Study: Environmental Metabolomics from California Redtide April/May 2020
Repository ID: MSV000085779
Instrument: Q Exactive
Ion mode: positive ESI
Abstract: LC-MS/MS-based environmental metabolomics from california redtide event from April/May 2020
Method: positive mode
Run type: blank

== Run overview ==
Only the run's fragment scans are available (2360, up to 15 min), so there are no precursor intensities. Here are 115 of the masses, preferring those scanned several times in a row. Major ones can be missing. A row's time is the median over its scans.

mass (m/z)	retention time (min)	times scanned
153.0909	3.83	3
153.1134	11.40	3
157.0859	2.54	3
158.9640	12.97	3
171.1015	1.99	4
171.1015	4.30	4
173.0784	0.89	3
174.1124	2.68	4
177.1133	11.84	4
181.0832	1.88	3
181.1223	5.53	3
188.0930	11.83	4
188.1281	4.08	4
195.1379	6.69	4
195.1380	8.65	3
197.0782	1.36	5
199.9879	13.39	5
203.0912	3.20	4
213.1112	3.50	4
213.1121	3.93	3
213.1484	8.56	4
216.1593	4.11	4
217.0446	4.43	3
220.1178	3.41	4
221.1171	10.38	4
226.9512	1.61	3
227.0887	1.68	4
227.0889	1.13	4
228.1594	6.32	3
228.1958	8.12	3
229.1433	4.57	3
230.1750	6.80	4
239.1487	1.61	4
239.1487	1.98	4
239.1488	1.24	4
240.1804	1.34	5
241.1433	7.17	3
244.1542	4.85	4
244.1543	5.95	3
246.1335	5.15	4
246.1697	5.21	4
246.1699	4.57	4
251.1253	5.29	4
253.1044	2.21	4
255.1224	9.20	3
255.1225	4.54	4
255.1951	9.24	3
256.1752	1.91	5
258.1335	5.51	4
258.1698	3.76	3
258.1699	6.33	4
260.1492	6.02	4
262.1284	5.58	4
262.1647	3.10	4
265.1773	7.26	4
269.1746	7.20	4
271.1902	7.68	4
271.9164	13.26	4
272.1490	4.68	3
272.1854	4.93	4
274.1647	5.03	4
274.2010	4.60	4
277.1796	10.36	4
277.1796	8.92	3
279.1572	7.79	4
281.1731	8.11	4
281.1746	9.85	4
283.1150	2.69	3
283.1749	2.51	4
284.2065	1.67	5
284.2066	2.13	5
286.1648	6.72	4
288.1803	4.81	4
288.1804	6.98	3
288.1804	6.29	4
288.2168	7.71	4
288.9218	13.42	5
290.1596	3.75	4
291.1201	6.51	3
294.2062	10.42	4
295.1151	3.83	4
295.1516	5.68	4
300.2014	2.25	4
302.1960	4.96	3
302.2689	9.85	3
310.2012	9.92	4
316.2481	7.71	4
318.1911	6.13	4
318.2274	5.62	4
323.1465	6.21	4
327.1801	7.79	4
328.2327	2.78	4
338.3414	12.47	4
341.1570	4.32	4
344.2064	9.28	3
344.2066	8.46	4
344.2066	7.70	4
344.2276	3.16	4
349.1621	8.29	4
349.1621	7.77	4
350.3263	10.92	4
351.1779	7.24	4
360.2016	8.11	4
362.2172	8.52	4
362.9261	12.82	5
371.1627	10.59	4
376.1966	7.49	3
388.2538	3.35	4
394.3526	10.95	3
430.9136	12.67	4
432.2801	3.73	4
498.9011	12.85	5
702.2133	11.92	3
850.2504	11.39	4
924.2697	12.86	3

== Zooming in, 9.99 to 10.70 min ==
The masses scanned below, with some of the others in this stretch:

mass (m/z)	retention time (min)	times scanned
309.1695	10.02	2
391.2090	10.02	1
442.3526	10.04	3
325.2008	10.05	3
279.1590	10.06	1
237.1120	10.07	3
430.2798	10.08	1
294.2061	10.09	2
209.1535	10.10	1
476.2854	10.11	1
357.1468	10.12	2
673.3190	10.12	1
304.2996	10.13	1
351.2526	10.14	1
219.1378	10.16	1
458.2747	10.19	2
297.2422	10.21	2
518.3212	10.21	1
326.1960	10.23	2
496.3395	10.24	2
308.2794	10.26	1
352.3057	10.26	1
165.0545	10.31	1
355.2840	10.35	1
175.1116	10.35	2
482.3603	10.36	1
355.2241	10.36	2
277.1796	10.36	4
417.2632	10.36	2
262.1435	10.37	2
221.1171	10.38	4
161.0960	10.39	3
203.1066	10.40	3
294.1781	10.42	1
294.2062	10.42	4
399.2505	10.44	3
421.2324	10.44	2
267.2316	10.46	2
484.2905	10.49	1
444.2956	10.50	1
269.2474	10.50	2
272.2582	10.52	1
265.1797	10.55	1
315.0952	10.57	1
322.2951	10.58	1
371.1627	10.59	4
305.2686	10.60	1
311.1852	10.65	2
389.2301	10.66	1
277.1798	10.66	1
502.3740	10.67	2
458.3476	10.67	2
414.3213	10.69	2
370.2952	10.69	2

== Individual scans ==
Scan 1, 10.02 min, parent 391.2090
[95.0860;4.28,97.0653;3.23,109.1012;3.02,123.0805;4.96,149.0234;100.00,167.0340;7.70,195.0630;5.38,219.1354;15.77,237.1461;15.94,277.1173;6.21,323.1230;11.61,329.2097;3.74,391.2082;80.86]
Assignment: Ion C20H32NaO6+, likely [M+Na]+ of C20H32O6; structure open. Confidence 0.97.
Peak assignments: 391.2082 = precursor; 237.1461 = C12H22NaO3+; 219.1354 = C12H20NaO2+; 195.0630 = C8H12NaO4+; 167.0340 = C8H7O4+; 149.0234 = C8H5O3+; 95.0860 = C7H11+

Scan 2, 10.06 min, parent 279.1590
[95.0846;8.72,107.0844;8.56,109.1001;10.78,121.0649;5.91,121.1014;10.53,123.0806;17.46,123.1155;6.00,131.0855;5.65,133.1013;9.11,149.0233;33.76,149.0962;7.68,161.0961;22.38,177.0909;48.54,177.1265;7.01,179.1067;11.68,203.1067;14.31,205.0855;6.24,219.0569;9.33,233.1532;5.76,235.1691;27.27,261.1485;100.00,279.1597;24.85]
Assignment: Ion C16H23O4+, likely [M+H]+ of C16H22O4; structure open. Confidence 0.85.
Peak assignments: 279.1597 = precursor; 261.1485 = C16H21O3+ (loss of H2O); 235.1691 = C15H23O2+ (loss of CO2); 203.1067 = C13H15O2+ (loss of C3H8O2); 179.1067 = C11H15O2+; 177.0909 = C11H13O2+; 161.0961 = C11H13O+; 149.0962 = C10H13O+; 149.0233 = C8H5O3+; 133.1013 = C10H13+; 131.0855 = C10H11+; 121.0649 = C8H9O+

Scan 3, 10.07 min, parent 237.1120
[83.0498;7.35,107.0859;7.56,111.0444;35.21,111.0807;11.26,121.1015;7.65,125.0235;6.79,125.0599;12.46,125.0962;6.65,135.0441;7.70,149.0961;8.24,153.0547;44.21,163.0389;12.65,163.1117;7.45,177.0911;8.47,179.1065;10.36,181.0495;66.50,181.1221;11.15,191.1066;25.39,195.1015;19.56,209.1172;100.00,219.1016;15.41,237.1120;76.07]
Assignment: The ion is C13H17O4+. Confidence 0.99.
Peak assignments: 237.1120 = precursor; 219.1016 = C13H15O3+ (loss of H2O); 209.1172 = C12H17O3+ (loss of CO); 195.1015 = C11H15O3+ (loss of C2H2O); 191.1066 = C12H15O2+ (loss of CH2O2); 181.1221 = C11H17O2+ (loss of C2O2); 181.0495 = C9H9O4+ (loss of C4H8); 179.1065 = C11H15O2+ (loss of C2H2O2); 177.0911 = C11H13O2+ (loss of C2H4O2); 163.1117 = C11H15O+ (loss of C2H2O3); 163.0389 = C9H7O3+ (loss of C4H10O); 153.0547 = C8H9O3+ (loss of C5H8O); 149.0961 = C10H13O+ (loss of C3H4O3); 135.0441 = C8H7O2+; 125.0962 = C8H13O+; 125.0599 = C7H9O2+; 125.0235 = C6H5O3+; 111.0807 = C7H11O+; 111.0444 = C6H7O2+; 107.0859 = C8H11+; 83.0498 = C5H7O+

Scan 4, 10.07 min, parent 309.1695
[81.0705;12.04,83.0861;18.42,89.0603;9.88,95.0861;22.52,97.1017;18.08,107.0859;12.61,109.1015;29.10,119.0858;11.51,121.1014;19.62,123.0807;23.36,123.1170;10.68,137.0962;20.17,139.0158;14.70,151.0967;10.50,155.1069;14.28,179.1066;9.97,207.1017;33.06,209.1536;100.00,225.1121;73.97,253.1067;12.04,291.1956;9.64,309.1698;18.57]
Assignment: The ion is C17H25O5+. Confidence 0.98.
Peak assignments: 309.1698 = precursor; 225.1121 = C12H17O4+ (loss of C5H8O); 209.1536 = C13H21O2+; 207.1017 = C12H15O3+; 179.1066 = C11H15O2+; 155.1069 = C9H15O2+; 151.0967 = C6H15O4+; 123.1170 = C9H15+; 119.0858 = C9H11+; 109.1015 = C8H13+; 107.0859 = C8H11+; 97.1017 = C7H13+; 95.0861 = C7H11+; 83.0861 = C6H11+; 81.0705 = C6H9+

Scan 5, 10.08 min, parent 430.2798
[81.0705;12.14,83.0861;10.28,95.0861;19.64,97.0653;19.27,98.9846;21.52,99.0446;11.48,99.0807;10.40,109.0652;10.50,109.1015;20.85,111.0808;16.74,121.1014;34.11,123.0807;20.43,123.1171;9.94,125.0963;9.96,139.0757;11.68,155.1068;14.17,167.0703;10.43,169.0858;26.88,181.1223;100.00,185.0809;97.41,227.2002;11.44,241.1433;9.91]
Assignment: Ion C22H40NO7+, likely [M+NH4]+ of C22H36O7; structure open. Confidence 0.95.
Peak assignments: 241.1433 = C13H21O4+; 185.0809 = C9H13O4+; 181.1223 = C11H17O2+; 169.0858 = C9H13O3+; 167.0703 = C9H11O3+; 155.1068 = C9H15O2+; 139.0757 = C8H11O2+; 125.0963 = C8H13O+; 123.1171 = C9H15+; 111.0808 = C7H11O+; 109.1015 = C8H13+; 109.0652 = C7H9O+; 99.0807 = C6H11O+; 99.0446 = C5H7O2+; 97.0653 = C6H9O+; 95.0861 = C7H11+; 83.0861 = C6H11+; 81.0705 = C6H9+

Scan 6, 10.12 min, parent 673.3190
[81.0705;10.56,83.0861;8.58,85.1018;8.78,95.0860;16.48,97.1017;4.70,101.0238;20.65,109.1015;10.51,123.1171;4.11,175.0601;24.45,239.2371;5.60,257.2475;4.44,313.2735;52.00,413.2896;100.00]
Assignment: [M+H]+ of PI 20:1;O2, C29H53O15P. Confidence 0.91.
Peak assignments: 413.2896 = C23H41O6+; 257.2475 = C16H33O2+; 239.2371 = C16H31O+; 175.0601 = C7H11O5+; 123.1171 = C9H15+; 109.1015 = C8H13+; 101.0238 = C4H5O3+; 97.1017 = C7H13+; 95.0860 = C7H11+; 85.1018 = C6H13+; 83.0861 = C6H11+; 81.0705 = C6H9+

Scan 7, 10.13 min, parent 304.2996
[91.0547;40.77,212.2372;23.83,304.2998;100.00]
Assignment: The ion is C21H38N+. Confidence 1.00. Likely class: Benzene and substituted derivatives.
Peak assignments: 304.2998 = precursor; 212.2372 = C14H30N+ (loss of C7H8); 91.0547 = C7H7+

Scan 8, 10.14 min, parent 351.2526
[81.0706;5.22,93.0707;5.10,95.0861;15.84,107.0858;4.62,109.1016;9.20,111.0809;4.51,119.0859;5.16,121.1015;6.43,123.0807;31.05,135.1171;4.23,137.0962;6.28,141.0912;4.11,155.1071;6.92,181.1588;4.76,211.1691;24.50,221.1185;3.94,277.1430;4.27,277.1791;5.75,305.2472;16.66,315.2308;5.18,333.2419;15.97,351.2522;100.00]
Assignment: The ion is C21H35O4+. Confidence 1.00.
Peak assignments: 351.2522 = precursor; 221.1185 = C13H17O3+; 211.1691 = C13H23O2+; 181.1588 = C12H21O+; 155.1071 = C9H15O2+; 141.0912 = C8H13O2+; 135.1171 = C10H15+; 119.0859 = C9H11+; 111.0809 = C7H11O+; 109.1016 = C8H13+; 107.0858 = C8H11+; 95.0861 = C7H11+; 93.0707 = C7H9+; 81.0706 = C6H9+

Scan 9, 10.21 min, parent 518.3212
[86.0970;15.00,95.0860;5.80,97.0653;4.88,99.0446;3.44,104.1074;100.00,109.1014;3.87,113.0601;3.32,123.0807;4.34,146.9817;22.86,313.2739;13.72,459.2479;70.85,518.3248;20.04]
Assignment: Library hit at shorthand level: LPC 16:0 | C24H50NO7P | [M+Na]+. The spectrum gives chain length, not branching or attachment site.
Peak assignments: 518.3248 = precursor; 313.2739 = C19H37O3+; 146.9817 = C2H5NaO4P+; 109.1014 = C8H13+; 104.1074 = C5H14NO+; 95.0860 = C7H11+; 86.0970 = C5H12N+

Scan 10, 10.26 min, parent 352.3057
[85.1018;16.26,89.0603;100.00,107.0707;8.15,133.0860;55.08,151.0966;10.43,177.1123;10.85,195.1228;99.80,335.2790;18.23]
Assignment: Ion C18H42NO5+, likely [M+NH4]+ of C18H38O5; structure open. Confidence 0.98.
Chance of each structure for C18H38O5 [M+NH4]+: 0.37 2-[2-[2-(2-decoxyethoxy)ethoxy]ethoxy]ethanol, CCCCCCCCCCOCCOCCOCCOCCO; 0.05 2-[2-[2-[2-(8-methylnonoxy)ethoxy]ethoxy]ethoxy]ethanol, CC(C)CCCCCCCOCCOCCOCCOCCO; 0.58 other
Peak assignments: 195.1228 = C8H19O5+; 151.0966 = C6H15O4+; 107.0707 = C4H11O3+; 85.1018 = C6H13+

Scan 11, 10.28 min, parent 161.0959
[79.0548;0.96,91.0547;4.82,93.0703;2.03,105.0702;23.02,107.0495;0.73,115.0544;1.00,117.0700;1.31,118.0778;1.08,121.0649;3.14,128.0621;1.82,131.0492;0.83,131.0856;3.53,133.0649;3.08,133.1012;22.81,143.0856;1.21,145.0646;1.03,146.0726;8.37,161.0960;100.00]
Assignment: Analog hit: 4-Phenyl-3-buten-2-one | CC(=O)C=Cc1ccccc1 | [M+H]+ | delta +14.0157 | +CH2. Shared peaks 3, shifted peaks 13. Likely C11H12O, observed as [M+H]+. Likely change: one more CH2 (methylated form or homolog). The formula is firmer than the structure.
Peak assignments: 161.0960 = precursor; 146.0726 = C10H10O+•; 145.0646 = C10H9O+ (loss of CH4); 143.0856 = C11H11+ (loss of H2O); 133.1012 = C10H13+ (loss of CO); 131.0856 = C10H11+ (loss of CH2O); 131.0492 = C9H7O+ (loss of C2H6); 121.0649 = C8H9O+ (loss of C3H4); 117.0700 = C9H9+ (loss of C2H4O); 115.0544 = C9H7+ (loss of C2H6O); 107.0495 = C7H7O+ (loss of C4H6); 105.0702 = C8H9+ (loss of C3H4O); 93.0703 = C7H9+ (loss of C4H4O); 91.0547 = C7H7+ (loss of C4H6O); 79.0548 = C6H7+ (loss of C5H6O)

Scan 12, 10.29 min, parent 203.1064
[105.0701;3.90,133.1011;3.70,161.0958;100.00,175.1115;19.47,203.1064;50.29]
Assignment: The ion is C13H15O2+. Confidence 1.00.
Peak assignments: 203.1064 = precursor; 175.1115 = C12H15O+ (loss of CO); 161.0958 = C11H13O+ (loss of C2H2O)

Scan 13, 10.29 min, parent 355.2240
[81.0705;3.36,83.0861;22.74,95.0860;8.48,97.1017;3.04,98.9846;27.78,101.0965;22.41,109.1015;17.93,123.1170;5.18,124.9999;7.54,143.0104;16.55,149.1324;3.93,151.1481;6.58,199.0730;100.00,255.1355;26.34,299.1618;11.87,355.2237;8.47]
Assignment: Ion C16H36O6P+, likely [M+H]+ of C16H35O6P; structure open. Confidence 0.97.
Chance of each structure for C16H35O6P [M+H]+: 0.22 CCCCOCCOP(=O)(OCCCC)OCCOCCCC (in silico); 0.78 other
Peak assignments: 355.2237 = precursor; 299.1618 = C12H28O6P+ (loss of C4H8); 255.1355 = C10H24O5P+; 199.0730 = C6H16O5P+; 151.1481 = C11H19+; 143.0104 = C2H8O5P+; 124.9999 = C2H6O4P+; 123.1170 = C9H15+; 109.1015 = C8H13+; 101.0965 = C6H13O+; 98.9846 = H4O4P+; 95.0860 = C7H11+; 83.0861 = C6H11+

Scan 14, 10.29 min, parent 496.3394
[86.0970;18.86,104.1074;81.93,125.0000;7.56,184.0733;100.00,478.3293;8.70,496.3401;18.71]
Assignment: Comes out with scan 9, and the two masses fit one molecule, C24H50NO7P, as [M+Na]+ there and [M+H]+ here. LPC 16:0, C24H50NO7P, [M+H]+; lysophosphatidylcholine by its class-specific fragments.
Peak assignments: 496.3401 = precursor; 478.3293 = C24H49NO6P+ (loss of H2O); 184.0733 = C5H15NO4P+; 125.0000 = C2H6O4P+; 104.1074 = C5H14NO+; 86.0970 = C5H12N+

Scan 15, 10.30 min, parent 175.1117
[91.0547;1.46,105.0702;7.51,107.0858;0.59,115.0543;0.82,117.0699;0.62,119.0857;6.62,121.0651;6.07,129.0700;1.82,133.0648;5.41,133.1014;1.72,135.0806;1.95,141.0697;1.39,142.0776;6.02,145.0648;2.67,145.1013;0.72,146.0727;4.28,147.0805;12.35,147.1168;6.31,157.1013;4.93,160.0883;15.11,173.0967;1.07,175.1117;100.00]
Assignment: The ion is C12H15O+. Confidence 1.00.
Peak assignments: 175.1117 = precursor; 160.0883 = C11H12O+•; 157.1013 = C12H13+ (loss of H2O); 147.1168 = C11H15+ (loss of CO); 147.0805 = C10H11O+ (loss of C2H4); 146.0727 = C10H10O+•; 145.1013 = C11H13+ (loss of CH2O); 145.0648 = C10H9O+ (loss of C2H6); 142.0776 = C11H10+•; 141.0697 = C11H9+; 135.0806 = C9H11O+ (loss of C3H4); 133.1014 = C10H13+ (loss of C2H2O); 133.0648 = C9H9O+ (loss of C3H6); 129.0700 = C10H9+ (loss of C2H6O); 121.0651 = C8H9O+ (loss of C4H6); 119.0857 = C9H11+ (loss of C3H4O); 117.0699 = C9H9+ (loss of C3H6O); 115.0543 = C9H7+ (loss of C3H8O); 105.0702 = C8H9+ (loss of C4H6O); 91.0547 = C7H7+ (loss of C5H8O)

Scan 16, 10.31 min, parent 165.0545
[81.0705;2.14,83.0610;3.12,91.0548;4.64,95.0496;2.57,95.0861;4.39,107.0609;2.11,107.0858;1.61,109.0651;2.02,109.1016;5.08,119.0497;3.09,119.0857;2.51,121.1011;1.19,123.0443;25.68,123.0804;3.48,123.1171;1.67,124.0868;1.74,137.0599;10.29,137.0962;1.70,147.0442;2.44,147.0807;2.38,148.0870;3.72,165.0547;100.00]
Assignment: The ion is C9H9O3+. Confidence 1.00.
Peak assignments: 165.0547 = precursor; 147.0442 = C9H7O2+ (loss of H2O); 137.0599 = C8H9O2+ (loss of CO); 123.0443 = C7H7O2+ (loss of C2H2O); 119.0497 = C8H7O+ (loss of CH2O2); 109.0651 = C7H9O+ (loss of C2O2); 95.0496 = C6H7O+ (loss of C3H2O2); 91.0548 = C7H7+ (loss of C2H2O3); 81.0705 = C6H9+ (loss of C3O3)

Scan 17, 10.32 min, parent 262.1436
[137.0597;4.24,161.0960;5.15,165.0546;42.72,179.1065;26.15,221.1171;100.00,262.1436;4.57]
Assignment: The ion is C15H20NO3+. Confidence 0.99.
Peak assignments: 262.1436 = precursor; 221.1171 = C13H17O3+ (loss of C2H3N); 179.1065 = C11H15O2+ (loss of C4H5NO); 165.0546 = C9H9O3+ (loss of C6H11N); 161.0960 = C11H13O+; 137.0597 = C8H9O2+

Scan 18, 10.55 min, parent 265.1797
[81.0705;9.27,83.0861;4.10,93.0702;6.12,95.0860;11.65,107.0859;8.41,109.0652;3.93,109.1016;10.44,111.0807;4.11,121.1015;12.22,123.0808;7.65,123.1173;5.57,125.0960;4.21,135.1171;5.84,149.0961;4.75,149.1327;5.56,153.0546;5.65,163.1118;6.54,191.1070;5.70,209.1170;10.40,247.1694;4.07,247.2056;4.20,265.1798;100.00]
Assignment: The ion is C16H25O3+. Confidence 0.99.
Peak assignments: 265.1798 = precursor; 247.1694 = C16H23O2+ (loss of H2O); 209.1170 = C12H17O3+ (loss of C4H8); 191.1070 = C12H15O2+ (loss of C4H10O); 163.1118 = C11H15O+; 153.0546 = C8H9O3+; 149.1327 = C11H17+; 149.0961 = C10H13O+; 135.1171 = C10H15+; 125.0960 = C8H13O+; 123.1173 = C9H15+; 111.0807 = C7H11O+; 109.1016 = C8H13+; 109.0652 = C7H9O+; 107.0859 = C8H11+; 95.0860 = C7H11+; 93.0702 = C7H9+; 83.0861 = C6H11+; 81.0705 = C6H9+

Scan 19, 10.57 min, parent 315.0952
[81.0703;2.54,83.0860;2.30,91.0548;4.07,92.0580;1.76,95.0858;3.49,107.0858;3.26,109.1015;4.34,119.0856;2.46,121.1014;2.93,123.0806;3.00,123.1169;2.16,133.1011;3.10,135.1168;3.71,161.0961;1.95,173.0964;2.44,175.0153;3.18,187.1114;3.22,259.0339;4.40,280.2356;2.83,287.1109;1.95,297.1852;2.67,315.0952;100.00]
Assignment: Tentative formulas, best first: C15H24BrO2+ 0.14. Losses from the precursor: C4H8 to 259.0339. By mass alone: 135.1168 C10H15+, 133.1011 C10H13+, 119.0856 C9H11+, 109.1015 C8H13+, 107.0858 C8H11+, 95.0858 C7H11+, 91.0548 C7H7+, 83.0860 C6H11+, 81.0703 C6H9+. Commonly read as 91.0548 (benzyl or tropylium), though other structures fit.

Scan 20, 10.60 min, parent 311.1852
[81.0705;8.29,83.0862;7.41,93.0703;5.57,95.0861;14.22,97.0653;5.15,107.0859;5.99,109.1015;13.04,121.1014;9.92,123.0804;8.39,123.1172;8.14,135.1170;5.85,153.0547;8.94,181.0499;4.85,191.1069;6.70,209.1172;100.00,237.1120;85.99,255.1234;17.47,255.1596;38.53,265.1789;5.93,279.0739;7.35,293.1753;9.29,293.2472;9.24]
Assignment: The ion is C17H27O5+. Confidence 0.94.
Peak assignments: 293.1753 = C17H25O4+ (loss of H2O); 255.1596 = C14H23O4+ (loss of C3H4O); 255.1234 = C13H19O5+ (loss of C4H8); 237.1120 = C13H17O4+ (loss of C4H10O); 209.1172 = C12H17O3+; 191.1069 = C12H15O2+; 181.0499 = C9H9O4+; 153.0547 = C8H9O3+; 135.1170 = C10H15+; 123.1172 = C9H15+; 109.1015 = C8H13+; 107.0859 = C8H11+; 97.0653 = C6H9O+; 95.0861 = C7H11+; 93.0703 = C7H9+; 83.0862 = C6H11+; 81.0705 = C6H9+

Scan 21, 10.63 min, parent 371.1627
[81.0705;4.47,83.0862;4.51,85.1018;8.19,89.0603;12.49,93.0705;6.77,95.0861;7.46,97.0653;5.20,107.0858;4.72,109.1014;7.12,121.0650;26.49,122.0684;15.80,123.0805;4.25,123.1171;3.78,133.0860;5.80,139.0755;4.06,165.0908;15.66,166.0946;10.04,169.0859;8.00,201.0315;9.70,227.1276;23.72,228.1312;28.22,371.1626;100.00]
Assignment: By mass alone: 133.0860 C6H13O3+, 123.1171 C9H15+, 121.0650 C8H9O+, 109.1014 C8H13+, 107.0858 C8H11+, 97.0653 C6H9O+, 95.0861 C7H11+, 93.0705 C7H9+, 89.0603 C4H9O2+, 85.1018 C6H13+, 83.0862 C6H11+, 81.0705 C6H9+. Commonly read as 133.0860 (polyethylene glycol unit), 89.0603 (polyethylene glycol unit), though other structures fit.

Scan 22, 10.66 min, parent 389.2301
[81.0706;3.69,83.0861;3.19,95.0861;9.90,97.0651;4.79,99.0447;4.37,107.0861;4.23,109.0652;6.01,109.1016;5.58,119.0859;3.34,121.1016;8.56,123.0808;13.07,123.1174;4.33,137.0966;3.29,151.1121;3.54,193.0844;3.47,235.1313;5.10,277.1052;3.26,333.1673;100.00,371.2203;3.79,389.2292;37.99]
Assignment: Ion C21H34NaO5+, likely [M+Na]+ of C21H34O5; structure open. Confidence 0.77.
Peak assignments: 389.2292 = precursor; 333.1673 = C17H26NaO5+ (loss of C4H8); 235.1313 = C12H20NaO3+; 123.1174 = C9H15+; 109.1016 = C8H13+; 109.0652 = C7H9O+; 107.0861 = C8H11+; 99.0447 = C5H7O2+; 97.0651 = C6H9O+; 95.0861 = C7H11+

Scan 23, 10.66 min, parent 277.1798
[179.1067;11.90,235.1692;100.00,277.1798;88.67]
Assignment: The ion is C17H25O3+. Confidence 0.99.
Peak assignments: 277.1798 = precursor; 235.1692 = C15H23O2+ (loss of C2H2O); 179.1067 = C11H15O2+ (loss of C6H10O)

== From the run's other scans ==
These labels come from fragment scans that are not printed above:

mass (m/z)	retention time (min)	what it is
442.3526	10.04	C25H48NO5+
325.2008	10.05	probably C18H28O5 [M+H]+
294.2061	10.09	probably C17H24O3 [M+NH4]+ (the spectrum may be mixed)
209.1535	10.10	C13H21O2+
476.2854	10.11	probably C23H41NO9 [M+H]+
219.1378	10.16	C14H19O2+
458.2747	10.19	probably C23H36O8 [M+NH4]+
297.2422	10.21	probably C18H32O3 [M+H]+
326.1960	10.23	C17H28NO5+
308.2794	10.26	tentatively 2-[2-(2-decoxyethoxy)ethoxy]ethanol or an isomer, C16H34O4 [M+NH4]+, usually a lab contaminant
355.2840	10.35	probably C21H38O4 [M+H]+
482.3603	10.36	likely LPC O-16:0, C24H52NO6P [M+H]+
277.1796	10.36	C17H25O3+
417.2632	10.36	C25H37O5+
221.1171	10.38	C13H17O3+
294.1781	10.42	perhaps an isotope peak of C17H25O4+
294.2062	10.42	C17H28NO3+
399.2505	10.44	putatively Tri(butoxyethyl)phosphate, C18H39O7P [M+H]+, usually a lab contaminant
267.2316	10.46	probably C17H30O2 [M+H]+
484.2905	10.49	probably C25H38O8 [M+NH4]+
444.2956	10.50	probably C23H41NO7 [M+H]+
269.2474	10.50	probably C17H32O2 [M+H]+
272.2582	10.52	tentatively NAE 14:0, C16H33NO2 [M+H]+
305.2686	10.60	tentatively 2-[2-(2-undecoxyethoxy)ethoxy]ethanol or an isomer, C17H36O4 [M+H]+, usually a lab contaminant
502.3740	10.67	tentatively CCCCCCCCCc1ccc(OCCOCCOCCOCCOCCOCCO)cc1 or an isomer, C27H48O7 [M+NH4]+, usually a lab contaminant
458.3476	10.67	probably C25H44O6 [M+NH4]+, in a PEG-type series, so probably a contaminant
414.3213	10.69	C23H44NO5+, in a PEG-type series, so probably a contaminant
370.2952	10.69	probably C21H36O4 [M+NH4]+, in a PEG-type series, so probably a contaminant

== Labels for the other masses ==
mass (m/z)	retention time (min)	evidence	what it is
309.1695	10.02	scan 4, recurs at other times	C17H25O5+ (perhaps background, or a peak's tail)
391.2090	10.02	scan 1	probably C20H32O6 [M+Na]+
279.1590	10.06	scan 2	probably C16H22O4 [M+H]+
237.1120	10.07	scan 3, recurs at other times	C13H17O4+ (perhaps background, or a peak's tail)
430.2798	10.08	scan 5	probably C22H36O7 [M+NH4]+
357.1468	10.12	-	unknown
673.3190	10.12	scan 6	PI 20:1;O2, C29H53O15P [M+H]+
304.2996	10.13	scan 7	C21H38N+
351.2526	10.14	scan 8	C21H35O4+
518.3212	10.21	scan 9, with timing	probably [M+Na]+ of the molecule that gives 496.3395 (LPC 16:0)
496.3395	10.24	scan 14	LPC 16:0, C24H50NO7P [M+H]+
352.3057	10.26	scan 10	probably C18H38O5 [M+NH4]+
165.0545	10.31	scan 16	C9H9O3+
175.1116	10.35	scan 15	C12H15O+
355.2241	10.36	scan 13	probably C16H35O6P [M+H]+
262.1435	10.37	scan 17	C15H20NO3+
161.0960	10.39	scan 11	probably C11H12O [M+H]+
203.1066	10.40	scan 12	C13H15O2+
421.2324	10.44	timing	probably [M+Na]+ of the molecule that gives 399.2505 (putatively Tri(butoxyethyl)phosphate), usually a lab contaminant
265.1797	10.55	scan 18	C16H25O3+
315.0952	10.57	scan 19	unknown
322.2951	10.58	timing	probably [M+NH4]+ of the molecule that gives 305.2686 (tentatively 2-[2-(2-undecoxyethoxy)ethoxy]ethanol or an isomer), usually a lab contaminant
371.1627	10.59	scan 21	unknown
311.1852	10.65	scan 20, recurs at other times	C17H27O5+ (perhaps background, or a peak's tail)
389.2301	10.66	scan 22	probably C21H34O5 [M+Na]+
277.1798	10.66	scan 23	C17H25O3+

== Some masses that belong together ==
- At 10.24 min, 2 masses probably come from one molecule, LPC 16:0 (C24H50NO7P): 496.3395 [M+H]+ and 518.3212 [M+Na]+.
- At 10.44 min, 2 masses probably come from one molecule, putatively Tri(butoxyethyl)phosphate (C18H39O7P), usually a lab contaminant: 399.2505 [M+H]+ and 421.2324 [M+Na]+.
- At 10.60 min, 2 masses probably come from one molecule, tentatively 2-[2-(2-undecoxyethoxy)ethoxy]ethanol or an isomer (C17H36O4), usually a lab contaminant: 305.2686 [M+H]+ and 322.2951 [M+NH4]+.